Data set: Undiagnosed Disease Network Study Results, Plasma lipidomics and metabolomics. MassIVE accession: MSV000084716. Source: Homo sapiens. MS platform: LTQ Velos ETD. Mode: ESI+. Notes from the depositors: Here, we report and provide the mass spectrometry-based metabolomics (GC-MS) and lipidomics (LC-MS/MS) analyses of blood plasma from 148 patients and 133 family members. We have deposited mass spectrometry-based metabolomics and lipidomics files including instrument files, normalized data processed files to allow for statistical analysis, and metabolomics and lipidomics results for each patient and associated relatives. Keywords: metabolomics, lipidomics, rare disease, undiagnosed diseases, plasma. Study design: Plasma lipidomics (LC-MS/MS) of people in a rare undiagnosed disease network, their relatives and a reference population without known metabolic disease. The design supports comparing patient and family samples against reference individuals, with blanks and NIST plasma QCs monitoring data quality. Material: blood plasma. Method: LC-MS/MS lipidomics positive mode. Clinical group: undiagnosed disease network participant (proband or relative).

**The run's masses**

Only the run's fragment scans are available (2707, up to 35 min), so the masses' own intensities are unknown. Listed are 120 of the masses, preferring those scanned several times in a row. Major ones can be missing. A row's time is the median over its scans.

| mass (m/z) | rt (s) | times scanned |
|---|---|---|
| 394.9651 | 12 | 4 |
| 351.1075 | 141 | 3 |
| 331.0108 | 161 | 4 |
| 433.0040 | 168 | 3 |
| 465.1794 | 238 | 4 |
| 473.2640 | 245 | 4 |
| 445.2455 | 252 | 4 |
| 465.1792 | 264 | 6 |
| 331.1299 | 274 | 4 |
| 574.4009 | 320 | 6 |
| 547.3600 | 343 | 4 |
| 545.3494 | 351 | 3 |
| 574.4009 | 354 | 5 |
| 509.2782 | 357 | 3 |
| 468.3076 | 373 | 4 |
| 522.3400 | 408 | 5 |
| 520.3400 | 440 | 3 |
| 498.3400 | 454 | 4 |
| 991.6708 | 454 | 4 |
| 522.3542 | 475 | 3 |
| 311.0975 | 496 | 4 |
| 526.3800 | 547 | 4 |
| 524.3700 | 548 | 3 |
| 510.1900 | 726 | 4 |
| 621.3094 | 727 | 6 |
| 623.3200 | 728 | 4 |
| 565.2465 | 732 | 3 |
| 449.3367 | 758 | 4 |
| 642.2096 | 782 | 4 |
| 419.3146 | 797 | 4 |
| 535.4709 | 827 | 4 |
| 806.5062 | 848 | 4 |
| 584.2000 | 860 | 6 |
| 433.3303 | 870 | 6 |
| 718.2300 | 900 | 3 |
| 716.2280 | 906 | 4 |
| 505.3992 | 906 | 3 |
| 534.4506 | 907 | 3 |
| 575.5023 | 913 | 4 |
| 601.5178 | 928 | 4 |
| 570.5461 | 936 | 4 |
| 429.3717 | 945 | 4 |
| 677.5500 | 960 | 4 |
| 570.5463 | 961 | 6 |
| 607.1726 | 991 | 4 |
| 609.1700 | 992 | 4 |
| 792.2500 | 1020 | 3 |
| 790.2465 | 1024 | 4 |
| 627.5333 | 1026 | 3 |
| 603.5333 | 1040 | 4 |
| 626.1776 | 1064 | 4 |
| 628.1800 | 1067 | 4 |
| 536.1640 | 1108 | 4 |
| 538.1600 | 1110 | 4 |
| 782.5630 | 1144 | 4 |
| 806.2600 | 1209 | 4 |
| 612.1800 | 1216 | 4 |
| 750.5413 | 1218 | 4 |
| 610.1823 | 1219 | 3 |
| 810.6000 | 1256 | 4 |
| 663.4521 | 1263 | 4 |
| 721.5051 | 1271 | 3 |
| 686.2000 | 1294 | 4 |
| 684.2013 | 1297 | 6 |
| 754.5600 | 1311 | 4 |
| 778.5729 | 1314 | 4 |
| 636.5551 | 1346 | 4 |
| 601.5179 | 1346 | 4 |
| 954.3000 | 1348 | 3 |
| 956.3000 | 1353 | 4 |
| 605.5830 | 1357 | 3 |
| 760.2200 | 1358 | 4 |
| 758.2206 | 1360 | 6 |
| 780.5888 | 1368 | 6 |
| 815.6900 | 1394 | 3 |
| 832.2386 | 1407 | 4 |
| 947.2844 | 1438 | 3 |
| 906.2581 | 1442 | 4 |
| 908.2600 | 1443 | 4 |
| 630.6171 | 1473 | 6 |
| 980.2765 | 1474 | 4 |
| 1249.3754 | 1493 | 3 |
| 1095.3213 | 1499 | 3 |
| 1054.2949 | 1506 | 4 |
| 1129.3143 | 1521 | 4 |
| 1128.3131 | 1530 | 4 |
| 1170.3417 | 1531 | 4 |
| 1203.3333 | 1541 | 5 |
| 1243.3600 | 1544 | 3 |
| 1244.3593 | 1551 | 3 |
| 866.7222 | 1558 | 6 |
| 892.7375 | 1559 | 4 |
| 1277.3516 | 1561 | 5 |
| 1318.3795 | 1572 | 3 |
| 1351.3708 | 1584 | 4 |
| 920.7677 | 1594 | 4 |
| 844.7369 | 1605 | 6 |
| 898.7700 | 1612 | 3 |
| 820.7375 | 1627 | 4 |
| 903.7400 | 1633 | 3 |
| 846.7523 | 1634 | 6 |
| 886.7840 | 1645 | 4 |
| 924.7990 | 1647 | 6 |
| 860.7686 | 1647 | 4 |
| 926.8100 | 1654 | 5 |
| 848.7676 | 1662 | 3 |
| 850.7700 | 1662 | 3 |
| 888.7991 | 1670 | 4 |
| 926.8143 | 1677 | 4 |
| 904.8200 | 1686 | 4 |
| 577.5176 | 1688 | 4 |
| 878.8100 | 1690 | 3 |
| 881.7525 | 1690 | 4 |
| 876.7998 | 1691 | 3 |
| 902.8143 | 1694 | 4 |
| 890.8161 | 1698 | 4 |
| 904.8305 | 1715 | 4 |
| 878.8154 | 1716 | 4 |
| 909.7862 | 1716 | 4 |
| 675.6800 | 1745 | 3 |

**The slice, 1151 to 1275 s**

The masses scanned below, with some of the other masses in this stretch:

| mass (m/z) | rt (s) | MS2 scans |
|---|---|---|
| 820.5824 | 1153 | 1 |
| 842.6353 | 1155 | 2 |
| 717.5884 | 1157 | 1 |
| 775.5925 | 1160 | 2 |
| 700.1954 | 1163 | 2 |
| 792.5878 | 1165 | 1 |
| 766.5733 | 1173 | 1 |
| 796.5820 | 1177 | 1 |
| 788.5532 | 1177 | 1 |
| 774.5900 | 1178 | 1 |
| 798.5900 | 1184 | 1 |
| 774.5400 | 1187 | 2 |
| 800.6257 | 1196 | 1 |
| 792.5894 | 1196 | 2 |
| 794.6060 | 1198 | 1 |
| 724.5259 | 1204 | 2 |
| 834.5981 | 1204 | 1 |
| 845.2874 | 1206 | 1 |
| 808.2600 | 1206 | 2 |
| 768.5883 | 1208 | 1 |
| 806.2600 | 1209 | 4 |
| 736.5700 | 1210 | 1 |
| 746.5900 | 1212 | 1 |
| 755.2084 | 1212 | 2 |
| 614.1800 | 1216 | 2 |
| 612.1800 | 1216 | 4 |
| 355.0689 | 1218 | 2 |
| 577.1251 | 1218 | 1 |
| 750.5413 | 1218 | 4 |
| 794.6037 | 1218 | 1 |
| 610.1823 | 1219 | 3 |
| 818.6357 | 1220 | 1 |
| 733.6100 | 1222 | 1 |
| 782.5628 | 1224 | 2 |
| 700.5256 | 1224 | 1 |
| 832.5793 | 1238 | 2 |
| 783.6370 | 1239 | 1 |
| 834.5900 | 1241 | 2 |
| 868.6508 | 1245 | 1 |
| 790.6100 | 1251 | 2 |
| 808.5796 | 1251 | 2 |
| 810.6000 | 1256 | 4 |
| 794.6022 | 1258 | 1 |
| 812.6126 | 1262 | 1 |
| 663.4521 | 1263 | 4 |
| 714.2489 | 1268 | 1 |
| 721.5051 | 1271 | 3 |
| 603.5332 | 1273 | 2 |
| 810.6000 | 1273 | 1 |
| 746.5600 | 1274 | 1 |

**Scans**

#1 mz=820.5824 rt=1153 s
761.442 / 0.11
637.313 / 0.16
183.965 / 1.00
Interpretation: Tentative composition C47H83NO8P+.
Assigned peaks: 183.965 C2H3NO7P+

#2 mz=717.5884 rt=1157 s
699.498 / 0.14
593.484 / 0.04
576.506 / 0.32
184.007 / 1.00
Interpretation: Tentative composition C40H82N2O6P+.

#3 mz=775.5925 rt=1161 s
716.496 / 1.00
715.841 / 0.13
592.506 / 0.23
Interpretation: Tentative composition C42H84N2O8P+. A better scan would help confirm this. Much of the strong signal is not assigned to this ion.

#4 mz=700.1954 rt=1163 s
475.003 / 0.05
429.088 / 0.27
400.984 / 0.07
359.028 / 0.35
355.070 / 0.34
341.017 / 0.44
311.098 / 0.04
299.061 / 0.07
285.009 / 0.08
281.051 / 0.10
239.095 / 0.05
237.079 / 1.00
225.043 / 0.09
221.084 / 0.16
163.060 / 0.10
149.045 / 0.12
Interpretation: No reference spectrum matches. No confident formula. By mass alone: 163.060 C6H11O5+, 149.045 C5H9O5+.

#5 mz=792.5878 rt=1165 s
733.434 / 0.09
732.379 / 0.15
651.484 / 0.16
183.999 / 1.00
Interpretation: Tentative composition C46H83NO7P+. A better scan would help confirm this.

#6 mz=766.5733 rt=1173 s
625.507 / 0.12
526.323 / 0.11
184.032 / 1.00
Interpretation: Tentative composition C44H81NO7P+. A better scan would help confirm this. (p = 0.73).
Assigned peaks: 625.507 C40H67NO4+•

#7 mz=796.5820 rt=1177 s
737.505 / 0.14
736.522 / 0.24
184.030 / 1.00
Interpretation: Tentative composition C45H83NO8P+.

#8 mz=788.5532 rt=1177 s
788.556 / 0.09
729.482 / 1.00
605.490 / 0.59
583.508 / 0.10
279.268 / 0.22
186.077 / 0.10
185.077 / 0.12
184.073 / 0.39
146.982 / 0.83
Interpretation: [M+Na]+ of PC O-36:5, C44H80NO7P. (p = 0.91).
Assigned peaks: 146.982 C2H5NaO4P+; 279.268 C19H35O+; 583.508 C39H67O3+; 729.482 C41H71NaO7P+ (C3H9N lost); 788.556 C44H80NNaO7P+ (precursor)

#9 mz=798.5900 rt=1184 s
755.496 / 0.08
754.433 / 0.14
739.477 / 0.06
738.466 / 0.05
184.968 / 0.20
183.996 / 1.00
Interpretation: Tentative composition C45H83NO8P+. What was isolated is the M+2 isotope of that ion.

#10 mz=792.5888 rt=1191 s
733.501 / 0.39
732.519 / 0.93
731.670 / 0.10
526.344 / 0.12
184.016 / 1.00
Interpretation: Tentative composition C46H83NO7P+. A better scan would help confirm this.

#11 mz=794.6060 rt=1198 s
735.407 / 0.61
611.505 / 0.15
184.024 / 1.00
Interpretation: Composition C46H85NO7P+; not identified further. A better scan would help confirm this.

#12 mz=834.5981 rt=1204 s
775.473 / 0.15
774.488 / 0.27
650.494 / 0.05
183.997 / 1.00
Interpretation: Tentative composition C48H85NO8P+. A better scan would help confirm this. Much of the strong signal is not assigned to this ion.

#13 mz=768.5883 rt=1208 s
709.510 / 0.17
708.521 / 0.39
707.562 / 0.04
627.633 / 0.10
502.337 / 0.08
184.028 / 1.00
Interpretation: Tentative composition C44H83NO7P+. (p = 0.63).
Assigned peaks: 184.028 C8H9O3P+•

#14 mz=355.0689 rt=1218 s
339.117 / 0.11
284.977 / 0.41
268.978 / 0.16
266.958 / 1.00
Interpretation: Likely inorganic or metal-containing ion. (p = 0.65)

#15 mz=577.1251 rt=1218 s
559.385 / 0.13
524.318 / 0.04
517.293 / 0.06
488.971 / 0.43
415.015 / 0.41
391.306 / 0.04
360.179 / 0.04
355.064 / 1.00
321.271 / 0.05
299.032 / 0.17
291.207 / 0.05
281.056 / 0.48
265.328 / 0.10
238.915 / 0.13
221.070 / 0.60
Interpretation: Likely siloxane background ion. A better scan would help confirm this. (p = 0.93)

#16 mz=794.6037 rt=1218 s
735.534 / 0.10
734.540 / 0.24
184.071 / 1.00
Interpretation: Composition C46H85NO7P+; not identified further.

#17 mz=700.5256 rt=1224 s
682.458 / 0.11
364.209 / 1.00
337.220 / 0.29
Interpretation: Composition C39H75NO7P+; not identified further. A better scan would help confirm this.

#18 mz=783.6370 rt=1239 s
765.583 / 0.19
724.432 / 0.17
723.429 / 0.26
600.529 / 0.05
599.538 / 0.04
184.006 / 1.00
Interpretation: Composition C45H88N2O6P+; not identified further. A better scan would help confirm this.

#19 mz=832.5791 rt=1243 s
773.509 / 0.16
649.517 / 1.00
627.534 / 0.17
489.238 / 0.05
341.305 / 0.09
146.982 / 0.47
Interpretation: Tentatively the lipid PC 38:4 (C46H84NO8P, [M+Na]+). (p = 0.50).
Assigned peaks: 146.982 C2H5NaO4P+; 341.305 C21H41O3+; 489.238 C25H39NaO6P+; 627.534 C41H71O4+; 773.509 C43H75NaO8P+ (C3H9N lost)

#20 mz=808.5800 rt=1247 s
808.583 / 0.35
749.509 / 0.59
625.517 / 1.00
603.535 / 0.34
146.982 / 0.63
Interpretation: Composition C44H84NNaO8P+; not identified further. (p = 0.95). Class: Glycerophospholipids.
Assigned peaks: 146.982 C2H5NaO4P+; 603.535 C39H71O4+; 749.509 C41H75NaO8P+ (C3H9N lost); 808.583 C44H84NNaO8P+ (precursor)

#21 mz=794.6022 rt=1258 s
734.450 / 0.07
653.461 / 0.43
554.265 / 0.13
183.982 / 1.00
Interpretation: Tentative composition C46H85NO7P+. A better scan would help confirm this. Much of the strong signal is not assigned to this ion.

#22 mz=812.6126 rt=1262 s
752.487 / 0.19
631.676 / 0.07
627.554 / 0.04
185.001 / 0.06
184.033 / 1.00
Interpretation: Composition C46H87NO8P+; not identified further. A better scan would help confirm this.

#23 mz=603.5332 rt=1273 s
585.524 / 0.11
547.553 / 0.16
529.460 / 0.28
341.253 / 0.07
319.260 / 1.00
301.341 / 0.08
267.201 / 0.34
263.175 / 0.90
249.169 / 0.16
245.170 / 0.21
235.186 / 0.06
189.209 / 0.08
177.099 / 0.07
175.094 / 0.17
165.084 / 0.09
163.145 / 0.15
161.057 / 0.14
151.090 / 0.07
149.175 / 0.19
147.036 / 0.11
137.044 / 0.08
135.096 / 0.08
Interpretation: Tentative composition C39H71O4+. Much of the strong signal is not assigned to this ion.

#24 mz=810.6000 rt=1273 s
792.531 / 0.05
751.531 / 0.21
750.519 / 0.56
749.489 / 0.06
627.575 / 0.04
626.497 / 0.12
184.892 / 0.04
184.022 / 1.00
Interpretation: Tentative composition C46H85NO8P+.

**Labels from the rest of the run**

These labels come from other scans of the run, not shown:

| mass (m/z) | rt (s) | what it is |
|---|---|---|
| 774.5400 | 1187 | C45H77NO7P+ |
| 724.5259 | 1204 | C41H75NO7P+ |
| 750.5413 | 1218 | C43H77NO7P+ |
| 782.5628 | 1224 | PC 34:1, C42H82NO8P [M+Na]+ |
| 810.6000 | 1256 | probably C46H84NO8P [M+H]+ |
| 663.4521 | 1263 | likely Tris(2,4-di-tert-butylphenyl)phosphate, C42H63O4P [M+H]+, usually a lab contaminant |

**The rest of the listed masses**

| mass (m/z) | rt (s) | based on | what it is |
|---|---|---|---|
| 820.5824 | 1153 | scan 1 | tentatively C47H83NO8P+ |
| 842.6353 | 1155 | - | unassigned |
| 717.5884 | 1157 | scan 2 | tentatively C40H82N2O6P+ |
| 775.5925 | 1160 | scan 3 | tentatively C42H84N2O8P+ (the spectrum may be mixed) |
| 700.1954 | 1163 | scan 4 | unassigned |
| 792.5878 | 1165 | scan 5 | tentatively C46H83NO7P+ |
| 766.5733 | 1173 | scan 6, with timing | probably [M+H]+ of the molecule that gives 788.5532 (PC O-36:5) |
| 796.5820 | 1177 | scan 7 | tentatively C45H83NO8P+ |
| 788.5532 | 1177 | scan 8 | PC O-36:5, C44H80NO7P [M+Na]+ |
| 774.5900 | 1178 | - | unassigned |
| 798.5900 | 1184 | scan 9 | perhaps an isotope peak of C45H83NO8P+ |
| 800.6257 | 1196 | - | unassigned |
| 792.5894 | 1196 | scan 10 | tentatively C46H83NO7P+ |
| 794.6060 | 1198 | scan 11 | probably C46H85NO7P+ |
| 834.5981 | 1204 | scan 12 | tentatively C48H85NO8P+ (the spectrum may be mixed) |
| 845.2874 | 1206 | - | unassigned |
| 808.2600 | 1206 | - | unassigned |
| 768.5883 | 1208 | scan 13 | tentatively C44H83NO7P+ |
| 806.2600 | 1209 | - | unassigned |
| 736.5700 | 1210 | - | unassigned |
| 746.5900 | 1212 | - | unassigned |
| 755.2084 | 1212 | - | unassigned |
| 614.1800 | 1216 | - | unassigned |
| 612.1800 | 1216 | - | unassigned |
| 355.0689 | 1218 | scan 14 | probably an inorganic or metal-containing ion |
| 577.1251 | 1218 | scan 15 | probably a siloxane background ion |
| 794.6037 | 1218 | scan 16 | probably C46H85NO7P+ |
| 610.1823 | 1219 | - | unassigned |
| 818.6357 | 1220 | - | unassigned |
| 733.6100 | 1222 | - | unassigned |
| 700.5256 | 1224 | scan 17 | probably C39H75NO7P+ |
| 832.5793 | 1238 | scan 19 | tentatively PC 38:4, C46H84NO8P [M+Na]+ |
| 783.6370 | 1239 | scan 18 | probably C45H88N2O6P+ |
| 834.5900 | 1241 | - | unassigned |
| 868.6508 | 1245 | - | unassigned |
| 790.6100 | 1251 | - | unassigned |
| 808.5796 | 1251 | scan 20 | C44H84NNaO8P+ |
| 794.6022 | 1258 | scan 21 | tentatively C46H85NO7P+ (the spectrum may be mixed) |
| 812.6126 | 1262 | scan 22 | probably C46H87NO8P+ |
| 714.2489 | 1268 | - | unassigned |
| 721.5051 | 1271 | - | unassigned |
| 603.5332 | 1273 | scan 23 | tentatively C39H71O4+ (the spectrum may be mixed) |
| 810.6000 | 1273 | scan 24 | tentatively C46H85NO8P+ |
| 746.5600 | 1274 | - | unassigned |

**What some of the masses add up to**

- At 1177 s, 2 masses probably come from one molecule, PC O-36:5 (C44H80NO7P): 788.5532 [M+Na]+ and 766.5733 [M+H]+.